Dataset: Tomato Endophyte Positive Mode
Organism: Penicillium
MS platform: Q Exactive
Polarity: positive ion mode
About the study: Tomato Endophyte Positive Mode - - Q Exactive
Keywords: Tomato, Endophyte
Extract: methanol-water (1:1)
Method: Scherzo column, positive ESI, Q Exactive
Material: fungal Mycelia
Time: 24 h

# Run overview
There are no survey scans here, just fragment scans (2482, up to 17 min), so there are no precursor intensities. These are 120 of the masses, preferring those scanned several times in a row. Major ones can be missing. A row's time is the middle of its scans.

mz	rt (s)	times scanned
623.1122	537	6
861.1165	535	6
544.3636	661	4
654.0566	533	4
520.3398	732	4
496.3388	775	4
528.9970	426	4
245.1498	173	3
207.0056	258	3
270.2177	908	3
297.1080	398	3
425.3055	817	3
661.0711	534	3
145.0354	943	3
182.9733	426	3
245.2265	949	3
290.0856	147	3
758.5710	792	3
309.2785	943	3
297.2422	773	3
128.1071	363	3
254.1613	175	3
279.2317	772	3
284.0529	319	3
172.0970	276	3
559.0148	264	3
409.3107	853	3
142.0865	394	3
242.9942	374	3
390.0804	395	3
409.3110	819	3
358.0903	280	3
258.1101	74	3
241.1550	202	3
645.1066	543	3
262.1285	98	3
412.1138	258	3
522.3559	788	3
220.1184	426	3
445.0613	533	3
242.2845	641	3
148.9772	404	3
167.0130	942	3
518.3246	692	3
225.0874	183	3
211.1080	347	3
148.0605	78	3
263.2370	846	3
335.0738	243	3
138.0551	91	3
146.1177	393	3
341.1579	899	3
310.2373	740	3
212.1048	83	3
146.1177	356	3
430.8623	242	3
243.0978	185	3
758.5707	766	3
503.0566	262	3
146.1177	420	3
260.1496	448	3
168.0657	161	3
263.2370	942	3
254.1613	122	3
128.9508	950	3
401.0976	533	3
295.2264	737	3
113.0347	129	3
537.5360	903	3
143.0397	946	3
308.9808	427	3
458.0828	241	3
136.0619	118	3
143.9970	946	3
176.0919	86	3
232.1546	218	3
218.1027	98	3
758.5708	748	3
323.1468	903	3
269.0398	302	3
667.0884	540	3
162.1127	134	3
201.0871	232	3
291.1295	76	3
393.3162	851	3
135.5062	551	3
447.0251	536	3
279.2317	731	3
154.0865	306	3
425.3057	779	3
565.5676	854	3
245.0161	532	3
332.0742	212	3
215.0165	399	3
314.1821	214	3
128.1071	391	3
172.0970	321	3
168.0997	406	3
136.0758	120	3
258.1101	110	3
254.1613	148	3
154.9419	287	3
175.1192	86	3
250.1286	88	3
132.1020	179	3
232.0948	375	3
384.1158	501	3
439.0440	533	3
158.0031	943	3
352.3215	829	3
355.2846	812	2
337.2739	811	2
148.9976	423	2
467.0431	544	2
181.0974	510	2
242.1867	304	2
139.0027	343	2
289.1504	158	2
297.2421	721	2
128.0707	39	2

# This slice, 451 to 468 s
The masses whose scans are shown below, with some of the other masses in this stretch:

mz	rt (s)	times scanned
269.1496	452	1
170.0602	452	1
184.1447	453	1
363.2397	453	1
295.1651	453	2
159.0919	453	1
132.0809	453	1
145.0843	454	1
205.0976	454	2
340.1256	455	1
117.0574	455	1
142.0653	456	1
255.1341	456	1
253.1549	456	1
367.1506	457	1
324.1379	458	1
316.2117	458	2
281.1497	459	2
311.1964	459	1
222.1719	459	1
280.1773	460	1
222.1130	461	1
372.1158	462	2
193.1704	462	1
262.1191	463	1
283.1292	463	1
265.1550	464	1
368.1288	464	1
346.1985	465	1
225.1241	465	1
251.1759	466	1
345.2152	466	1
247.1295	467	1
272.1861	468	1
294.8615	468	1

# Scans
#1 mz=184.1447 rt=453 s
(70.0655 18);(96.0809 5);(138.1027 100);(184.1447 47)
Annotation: The ion is C9H18N3O+. Estimated probability 0.95.
Annotated peaks:
70.0655 C4H8N+
96.0809 C6H10N+ loss of C3H8N2O
138.1027 C7H12N3+ loss of C2H6O
184.1447 C9H18N3O+ precursor

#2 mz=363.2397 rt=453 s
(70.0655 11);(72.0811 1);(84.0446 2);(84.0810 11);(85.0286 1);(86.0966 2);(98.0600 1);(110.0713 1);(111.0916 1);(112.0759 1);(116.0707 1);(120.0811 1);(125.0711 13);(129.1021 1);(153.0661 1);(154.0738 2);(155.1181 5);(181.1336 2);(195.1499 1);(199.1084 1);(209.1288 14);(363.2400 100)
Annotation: Ranked ion formulas (unconfirmed): C19H31N4O3+, score 0.59. If right, neutral C19H30N4O3, [M+H]+. Assuming C19H31N4O3+: peaks explained: 209.1288 C11H17N2O2+, 195.1499 C11H19N2O+, 181.1336 C10H17N2O+, 155.1181 C8H15N2O+, 153.0661 C7H9N2O2+, 129.1021 C6H13N2O+, 125.0711 C6H9N2O+, 120.0811 C8H10N+, 116.0707 C5H10NO2+, 112.0759 C6H10NO+, 111.0916 C6H11N2+, 110.0713 C5H8N3+, 98.0600 C5H8NO+, 86.0966 C5H12N+, 84.0810 C5H10N+, 84.0446 C4H6NO+, 72.0811 C4H10N+, 70.0655 C4H8N+.

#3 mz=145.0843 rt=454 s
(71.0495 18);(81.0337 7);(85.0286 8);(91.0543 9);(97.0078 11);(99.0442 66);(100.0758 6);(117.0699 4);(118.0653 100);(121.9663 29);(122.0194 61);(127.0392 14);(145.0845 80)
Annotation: Ion formula probably C10H10N+. The selected precursor is its M+1 isotope peak.

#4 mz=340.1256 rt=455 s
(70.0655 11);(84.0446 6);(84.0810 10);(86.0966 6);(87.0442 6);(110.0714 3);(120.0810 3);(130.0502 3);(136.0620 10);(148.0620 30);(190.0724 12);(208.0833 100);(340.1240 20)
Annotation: Ion C13H18N5O6+, likely [M+H]+ of C13H17N5O6; structure open. Estimated probability 0.94. Likely class: Purine nucleosides.
Annotated peaks:
70.0655 C4H8N+
84.0446 C4H6NO+
84.0810 C5H10N+
86.0966 C5H12N+
87.0442 C4H7O2+
136.0620 C5H6N5+
148.0620 C6H6N5+
190.0724 C8H8N5O+
208.0833 C8H10N5O2+
340.1240 C13H18N5O6+ precursor
Chance of each structure for C13H17N5O6 [M+H]+:
O=C(O)CCNc1ncnc2c1ncn2C1OC(CO)C(O)C1O (in silico) (14%)
other (86%)

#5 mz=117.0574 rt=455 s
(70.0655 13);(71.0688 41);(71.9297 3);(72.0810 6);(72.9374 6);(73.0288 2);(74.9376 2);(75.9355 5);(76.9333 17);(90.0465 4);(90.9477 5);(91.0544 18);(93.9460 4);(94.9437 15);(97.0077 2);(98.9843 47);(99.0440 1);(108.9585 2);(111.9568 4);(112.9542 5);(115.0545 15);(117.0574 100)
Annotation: No annotation.

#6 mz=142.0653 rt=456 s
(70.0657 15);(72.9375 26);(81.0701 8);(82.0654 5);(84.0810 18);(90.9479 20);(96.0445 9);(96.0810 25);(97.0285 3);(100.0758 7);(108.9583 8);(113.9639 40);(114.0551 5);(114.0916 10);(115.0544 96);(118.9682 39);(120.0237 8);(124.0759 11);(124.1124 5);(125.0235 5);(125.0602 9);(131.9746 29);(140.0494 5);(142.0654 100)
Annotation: The ion is C10H8N+.

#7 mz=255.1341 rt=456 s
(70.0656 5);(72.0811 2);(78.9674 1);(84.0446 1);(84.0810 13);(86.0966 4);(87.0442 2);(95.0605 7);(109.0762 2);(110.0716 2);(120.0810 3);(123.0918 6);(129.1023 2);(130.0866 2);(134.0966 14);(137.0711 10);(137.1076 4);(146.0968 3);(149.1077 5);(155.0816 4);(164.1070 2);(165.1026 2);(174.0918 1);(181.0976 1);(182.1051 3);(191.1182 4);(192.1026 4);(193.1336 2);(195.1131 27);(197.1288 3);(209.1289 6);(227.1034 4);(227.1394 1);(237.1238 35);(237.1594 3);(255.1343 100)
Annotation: Ion formula probably C12H19N2O4+. The call may need more than this one scan. Estimated probability 0.57.
Annotated peaks:
70.0656 C4H8N+
72.0811 C4H10N+
84.0446 C4H6NO+
84.0810 C5H10N+
86.0966 C5H12N+
87.0442 C4H7O2+
95.0605 C5H7N2+
109.0762 C6H9N2+
120.0810 C8H10N+
123.0918 C7H11N2+
129.1023 C6H13N2O+
130.0866 C6H12NO2+
134.0966 C9H12N+
137.0711 C7H9N2O+
137.1076 C8H13N2+
146.0968 C10H12N+
149.1077 C9H13N2+
155.0816 C7H11N2O2+
164.1070 C10H14NO+ loss of C2H5NO3
165.1026 C9H13N2O+ loss of C3H6O3
174.0918 C11H12NO+
181.0976 C9H13N2O2+ loss of C3H6O2
191.1182 C11H15N2O+ loss of CH2O2 + H2O
192.1026 C11H14NO2+ loss of CH5NO2
193.1336 C11H17N2O+ loss of CH2O3
195.1131 C10H15N2O2+ loss of C2H4O2
197.1288 C10H17N2O2+ loss of C2H2O2
209.1289 C11H17N2O2+ loss of CH2O2
227.1034 C10H15N2O4+ loss of C2H4
237.1238 C12H17N2O3+ loss of H2O
255.1343 C12H19N2O4+ precursor

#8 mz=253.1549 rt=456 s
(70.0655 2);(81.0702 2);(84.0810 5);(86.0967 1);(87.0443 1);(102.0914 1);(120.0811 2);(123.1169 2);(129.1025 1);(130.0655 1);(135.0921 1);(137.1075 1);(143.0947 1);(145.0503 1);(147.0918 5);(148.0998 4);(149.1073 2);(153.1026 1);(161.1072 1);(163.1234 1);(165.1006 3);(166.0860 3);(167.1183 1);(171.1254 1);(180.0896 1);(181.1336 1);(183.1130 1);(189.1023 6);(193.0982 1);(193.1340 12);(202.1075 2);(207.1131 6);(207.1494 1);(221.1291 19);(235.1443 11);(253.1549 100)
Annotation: Ion formula probably C13H21N2O3+. Estimated probability 0.89.
Annotated peaks:
70.0655 C4H8N+
81.0702 C6H9+
84.0810 C5H10N+
86.0967 C5H12N+
87.0443 C4H7O2+
120.0811 C8H10N+
123.1169 C9H15+
129.1025 C6H13N2O+
130.0655 C9H8N+
135.0921 C8H11N2+
147.0918 C9H11N2+
148.0998 C9H12N2+•
149.1073 C9H13N2+
161.1072 C10H13N2+ loss of C3H8O3
166.0860 C9H12NO2+ loss of C4H9NO
167.1183 C9H15N2O+ loss of C4H6O2
181.1336 C10H17N2O+ loss of C3H4O2
183.1130 C9H15N2O2+ loss of C4H6O
189.1023 C11H13N2O+
193.0982 C10H13N2O2+ loss of C3H8O
193.1340 C11H17N2O+ loss of C2H4O2
207.1131 C11H15N2O2+ loss of C2H6O
221.1291 C12H17N2O2+ loss of CH4O
235.1443 C13H19N2O2+ loss of H2O
253.1549 C13H21N2O3+ precursor

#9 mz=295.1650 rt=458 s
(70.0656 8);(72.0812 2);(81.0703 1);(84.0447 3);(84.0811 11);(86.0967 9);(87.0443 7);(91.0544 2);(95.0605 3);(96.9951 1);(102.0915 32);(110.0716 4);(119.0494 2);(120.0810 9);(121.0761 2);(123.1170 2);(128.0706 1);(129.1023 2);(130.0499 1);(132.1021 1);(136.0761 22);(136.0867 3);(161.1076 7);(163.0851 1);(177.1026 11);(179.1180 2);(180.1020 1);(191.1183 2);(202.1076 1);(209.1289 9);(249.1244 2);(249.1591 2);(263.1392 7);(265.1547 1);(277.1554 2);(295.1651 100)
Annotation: Ion C15H23N2O4+, likely [M+H]+ of C15H22N2O4; structure open. Estimated probability 0.82. Likely class: Carboxylic acids and derivatives.
Annotated peaks:
70.0656 C4H8N+
72.0812 C4H10N+
81.0703 C6H9+
84.0447 C4H6NO+
84.0811 C5H10N+
86.0967 C5H12N+
87.0443 C4H7O2+
91.0544 C7H7+
95.0605 C5H7N2+
102.0915 C5H12NO+
119.0494 C8H7O+
120.0810 C8H10N+
121.0761 C7H9N2+
123.1170 C9H15+
129.1023 C6H13N2O+
136.0761 C8H10NO+
161.1076 C10H13N2+
177.1026 C10H13N2O+
179.1180 C10H15N2O+
180.1020 C10H14NO2+
191.1183 C11H15N2O+
202.1076 C9H16NO4+ loss of C6H7N
209.1289 C11H17N2O2+ loss of C4H6O2
249.1244 C13H17N2O3+ loss of C2H6O
249.1591 C14H21N2O2+ loss of CH2O2
263.1392 C14H19N2O3+ loss of CH4O
277.1554 C15H21N2O3+ loss of H2O
295.1651 C15H23N2O4+ precursor

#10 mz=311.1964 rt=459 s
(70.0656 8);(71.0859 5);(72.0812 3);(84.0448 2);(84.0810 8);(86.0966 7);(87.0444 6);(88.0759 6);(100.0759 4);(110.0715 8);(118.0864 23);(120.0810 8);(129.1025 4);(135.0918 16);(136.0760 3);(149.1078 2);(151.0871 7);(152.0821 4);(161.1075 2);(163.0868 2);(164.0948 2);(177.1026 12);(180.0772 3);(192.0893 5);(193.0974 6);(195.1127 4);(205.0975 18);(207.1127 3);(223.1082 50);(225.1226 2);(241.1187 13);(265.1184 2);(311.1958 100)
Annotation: Ion formula probably C16H27N2O4+. The call may need more than this one scan. Estimated probability 0.57.
Annotated peaks:
70.0656 C4H8N+
71.0859 C5H11+
72.0812 C4H10N+
84.0448 C4H6NO+
84.0810 C5H10N+
86.0966 C5H12N+
87.0444 C4H7O2+
88.0759 C4H10NO+
100.0759 C5H10NO+
118.0864 C5H12NO2+
120.0810 C8H10N+
129.1025 C6H13N2O+
135.0918 C8H11N2+
136.0760 C8H10NO+
149.1078 C9H13N2+
151.0871 C8H11N2O+
161.1075 C10H13N2+
163.0868 C9H11N2O+
177.1026 C10H13N2O+
193.0974 C10H13N2O2+
195.1127 C10H15N2O2+
207.1127 C11H15N2O2+
223.1082 C11H15N2O3+ loss of C5H12O
241.1187 C11H17N2O4+ loss of C5H10
311.1958 C16H27N2O4+ precursor

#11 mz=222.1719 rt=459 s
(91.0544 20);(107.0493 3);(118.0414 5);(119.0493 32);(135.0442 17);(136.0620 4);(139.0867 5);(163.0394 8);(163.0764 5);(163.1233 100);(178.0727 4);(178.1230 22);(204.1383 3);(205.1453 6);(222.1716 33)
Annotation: Ion C11H20N5+, likely [M+H]+ of C11H19N5; structure open. Estimated probability 0.72.
Annotated peaks:
91.0544 C7H7+
136.0620 C5H6N5+ loss of C6H14
163.1233 C10H15N2+ loss of CH5N3
205.1453 C11H17N4+ loss of NH3
222.1716 C11H20N5+ precursor

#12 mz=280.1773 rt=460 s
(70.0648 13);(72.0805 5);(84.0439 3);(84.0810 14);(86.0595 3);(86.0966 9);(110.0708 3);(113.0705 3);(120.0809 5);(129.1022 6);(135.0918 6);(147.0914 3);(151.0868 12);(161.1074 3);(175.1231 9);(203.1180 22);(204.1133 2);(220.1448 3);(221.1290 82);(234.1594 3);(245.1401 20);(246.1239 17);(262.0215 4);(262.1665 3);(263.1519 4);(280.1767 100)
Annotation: Ion formula probably C13H22N5O2+. Another ion of the same compound would help confirm this. Estimated probability 0.55.
Annotated peaks:
70.0648 C4H8N+
72.0805 C4H10N+
84.0810 C5H10N+
86.0966 C5H12N+
120.0809 C8H10N+
129.1022 C6H13N2O+
135.0918 C8H11N2+
151.0868 C8H11N2O+
161.1074 C10H13N2+
175.1231 C11H15N2+
203.1180 C12H15N2O+ loss of CH7N3O
221.1290 C12H17N2O2+ loss of CH5N3
245.1401 C13H17N4O+ loss of H2O + NH3
280.1767 C13H22N5O2+ precursor

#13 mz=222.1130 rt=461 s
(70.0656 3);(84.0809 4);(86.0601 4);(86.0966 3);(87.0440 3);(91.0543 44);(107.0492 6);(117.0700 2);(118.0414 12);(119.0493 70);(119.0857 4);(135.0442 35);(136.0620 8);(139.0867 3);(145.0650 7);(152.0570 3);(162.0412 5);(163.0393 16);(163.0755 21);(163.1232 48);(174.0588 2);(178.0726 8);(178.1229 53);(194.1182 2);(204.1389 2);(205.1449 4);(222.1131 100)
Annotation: The ion is C12H16NO3+. Estimated probability 1.00.
Annotated peaks:
70.0656 C4H8N+
84.0809 C5H10N+
86.0601 C4H8NO+
86.0966 C5H12N+
91.0543 C7H7+
107.0492 C7H7O+
118.0414 C8H6O+•
119.0493 C8H7O+
119.0857 C9H11+
135.0442 C8H7O2+ loss of C4H9NO
145.0650 C10H9O+ loss of C2H7NO2
163.0393 C9H7O3+ loss of C3H9N
163.0755 C10H11O2+ loss of C2H5NO
178.1229 C11H16NO+ loss of CO2
222.1131 C12H16NO3+ precursor

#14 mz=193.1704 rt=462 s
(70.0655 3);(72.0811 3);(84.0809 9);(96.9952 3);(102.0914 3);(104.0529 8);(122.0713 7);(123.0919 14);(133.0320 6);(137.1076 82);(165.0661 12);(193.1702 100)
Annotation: Ion C12H21N2+, likely [M+H]+ of C12H20N2; structure open. Estimated probability 0.75.
Annotated peaks:
84.0809 C5H10N+
123.0919 C7H11N2+ loss of C5H10
137.1076 C8H13N2+ loss of C4H8
193.1702 C12H21N2+ precursor

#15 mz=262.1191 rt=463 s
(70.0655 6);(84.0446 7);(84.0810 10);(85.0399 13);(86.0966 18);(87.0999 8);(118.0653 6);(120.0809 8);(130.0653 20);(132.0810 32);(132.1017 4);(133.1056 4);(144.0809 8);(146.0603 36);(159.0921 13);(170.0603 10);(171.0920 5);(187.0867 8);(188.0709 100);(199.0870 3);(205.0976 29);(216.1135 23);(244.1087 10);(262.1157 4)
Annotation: Tentatively Glycyl-tryptophan, NCC(=O)NC(Cc1c[nH]c2ccccc12)C(=O)O or a related isomer (C13H15N3O3, [M+H]+). Estimated probability 0.66. Likely class: Carboxylic acids and derivatives.
Annotated peaks:
70.0655 C4H8N+
84.0446 C4H6NO+
84.0810 C5H10N+
85.0399 C3H5N2O+
86.0966 C5H12N+
118.0653 C8H8N+
120.0809 C8H10N+
130.0653 C9H8N+
132.0810 C9H10N+
144.0809 C10H10N+
146.0603 C9H8NO+
159.0921 C10H11N2+
170.0603 C11H8NO+ loss of C2H8N2O2
171.0920 C11H11N2+ loss of C2H5NO3
187.0867 C11H11N2O+ loss of C2H5NO2
188.0709 C11H10NO2+ loss of C2H6N2O
205.0976 C11H13N2O2+ loss of C2H3NO
216.1135 C12H14N3O+ loss of CH2O2
244.1087 C13H14N3O2+ loss of H2O

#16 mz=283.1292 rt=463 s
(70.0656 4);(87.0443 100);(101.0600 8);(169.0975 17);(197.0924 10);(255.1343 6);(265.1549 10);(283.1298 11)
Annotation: Ion C13H19N2O5+, likely [M+H]+ of C13H18N2O5; structure open. Estimated probability 0.75.
Annotated peaks:
87.0443 C4H7O2+
101.0600 C5H9O2+
169.0975 C8H13N2O2+
197.0924 C9H13N2O3+ loss of C4H6O2
255.1343 C12H19N2O4+ loss of CO
283.1298 C13H19N2O5+ precursor

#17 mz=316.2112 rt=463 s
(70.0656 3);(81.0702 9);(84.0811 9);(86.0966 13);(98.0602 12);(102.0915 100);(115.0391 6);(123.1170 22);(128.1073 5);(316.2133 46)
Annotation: Ion C16H30NO5+, likely [M+H]+ of C16H29NO5; structure open. Estimated probability 0.95. Likely class: Fatty Acyls.
Annotated peaks:
81.0702 C6H9+
84.0811 C5H10N+
86.0966 C5H12N+
98.0602 C5H8NO+
102.0915 C5H12NO+
115.0391 C5H7O3+
123.1170 C9H15+
128.1073 C7H14NO+
316.2133 C16H30NO5+ precursor
Chance of each structure for C16H29NO5 [M+H]+:
COC(=O)CCC(=O)OCCN1C(C)(C)CC(O)CC1(C)C (10%)
CC1(C)CC(OC(=O)CCCC(=O)O)CC(C)(C)N1CCO (in silico) (4%)
COC(=O)CCC(=O)OC1CC(C)(C)N(CCO)C(C)(C)C1 (in silico) (4%)
other (82%)

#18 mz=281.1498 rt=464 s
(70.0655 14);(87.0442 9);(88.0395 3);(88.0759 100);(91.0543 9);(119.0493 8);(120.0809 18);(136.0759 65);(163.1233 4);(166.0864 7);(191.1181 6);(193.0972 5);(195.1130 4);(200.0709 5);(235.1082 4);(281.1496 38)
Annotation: Ion C14H21N2O4+, likely [M+H]+ of C14H20N2O4; structure open. Estimated probability 0.94. Likely class: Carboxylic acids and derivatives.
Annotated peaks:
70.0655 C4H8N+
87.0442 C4H7O2+
88.0759 C4H10NO+
91.0543 C7H7+
119.0493 C8H7O+
120.0809 C8H10N+
136.0759 C8H10NO+
166.0864 C9H12NO2+
191.1181 C11H15N2O+ loss of C3H6O3
193.0972 C10H13N2O2+ loss of C4H8O2
200.0709 C12H10NO2+
281.1496 C14H21N2O4+ precursor
Chance of each structure for C14H20N2O4 [M+H]+:
CNC(C(=O)NC(Cc1ccccc1)C(=O)O)C(C)O (in silico) (13%)
other (87%)

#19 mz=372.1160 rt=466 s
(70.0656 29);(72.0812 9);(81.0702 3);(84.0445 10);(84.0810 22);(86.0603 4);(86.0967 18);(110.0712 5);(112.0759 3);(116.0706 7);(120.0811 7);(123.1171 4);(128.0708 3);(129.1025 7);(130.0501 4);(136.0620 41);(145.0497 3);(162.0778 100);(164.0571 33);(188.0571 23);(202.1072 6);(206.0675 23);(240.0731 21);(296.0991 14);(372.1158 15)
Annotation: Mass differences fit C5H8O4 to 240.0731. Ranked ion formulas (unconfirmed): C13H18N5O8+, score 0.60. If right, neutral C13H17N5O8, [M+H]+. Assuming C13H18N5O8+: assigned ions: 296.0991 C11H14N5O5+, 240.0731 C8H10N5O4+, 206.0675 C8H8N5O2+, 202.1072 C9H16NO4+, 188.0571 C8H6N5O+, 164.0571 C6H6N5O+, 162.0778 C7H8N5+, 136.0620 C5H6N5+, 130.0501 C5H8NO3+, 129.1025 C6H13N2O+, 120.0811 C8H10N+, 116.0706 C5H10NO2+, 110.0712 C5H8N3+, 86.0967 C5H12N+, 84.0810 C5H10N+, 84.0445 C4H6NO+, 72.0812 C4H10N+, 70.0656 C4H8N+.

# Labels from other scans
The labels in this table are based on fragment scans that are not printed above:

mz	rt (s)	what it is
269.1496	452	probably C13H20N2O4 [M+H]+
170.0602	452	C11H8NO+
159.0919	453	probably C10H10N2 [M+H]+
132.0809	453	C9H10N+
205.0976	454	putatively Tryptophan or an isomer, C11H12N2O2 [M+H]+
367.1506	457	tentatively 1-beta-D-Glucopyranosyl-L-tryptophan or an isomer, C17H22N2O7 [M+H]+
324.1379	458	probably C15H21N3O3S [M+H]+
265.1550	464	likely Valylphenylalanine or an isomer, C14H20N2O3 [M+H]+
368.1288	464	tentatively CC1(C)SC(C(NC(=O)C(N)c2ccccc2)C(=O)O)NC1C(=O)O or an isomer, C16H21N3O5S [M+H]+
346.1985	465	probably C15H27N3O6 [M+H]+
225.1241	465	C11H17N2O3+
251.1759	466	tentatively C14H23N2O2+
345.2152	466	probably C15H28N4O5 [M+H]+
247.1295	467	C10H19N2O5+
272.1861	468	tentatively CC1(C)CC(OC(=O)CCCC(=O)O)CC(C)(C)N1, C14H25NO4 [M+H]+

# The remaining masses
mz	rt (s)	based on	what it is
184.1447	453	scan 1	C9H18N3O+
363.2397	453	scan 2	not assigned
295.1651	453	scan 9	probably C15H22N2O4 [M+H]+
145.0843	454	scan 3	perhaps an isotope peak of C10H10N+
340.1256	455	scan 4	probably C13H17N5O6 [M+H]+
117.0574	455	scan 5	not assigned
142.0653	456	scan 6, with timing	probably [M+H-NH3]+ of the molecule that gives 159.0919 (C10H10N2)
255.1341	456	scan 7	tentatively C12H19N2O4+
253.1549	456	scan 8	tentatively C13H21N2O3+
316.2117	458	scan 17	probably C16H29NO5 [M+H]+
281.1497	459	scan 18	probably C14H20N2O4 [M+H]+
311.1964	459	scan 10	tentatively C16H27N2O4+
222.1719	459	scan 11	probably C11H19N5 [M+H]+
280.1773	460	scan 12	tentatively C13H22N5O2+
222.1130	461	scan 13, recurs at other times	C12H16NO3+ (perhaps background, or a peak's tail)
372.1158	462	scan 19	not assigned
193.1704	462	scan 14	probably C12H20N2 [M+H]+
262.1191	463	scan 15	tentatively Glycyl-tryptophan or an isomer, C13H15N3O3 [M+H]+
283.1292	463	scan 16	probably C13H18N2O5 [M+H]+
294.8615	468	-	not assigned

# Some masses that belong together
- At 453 s, 2 masses probably come from one molecule, C10H10N2: 159.0919 [M+H]+ and 142.0653 [M+H-NH3]+.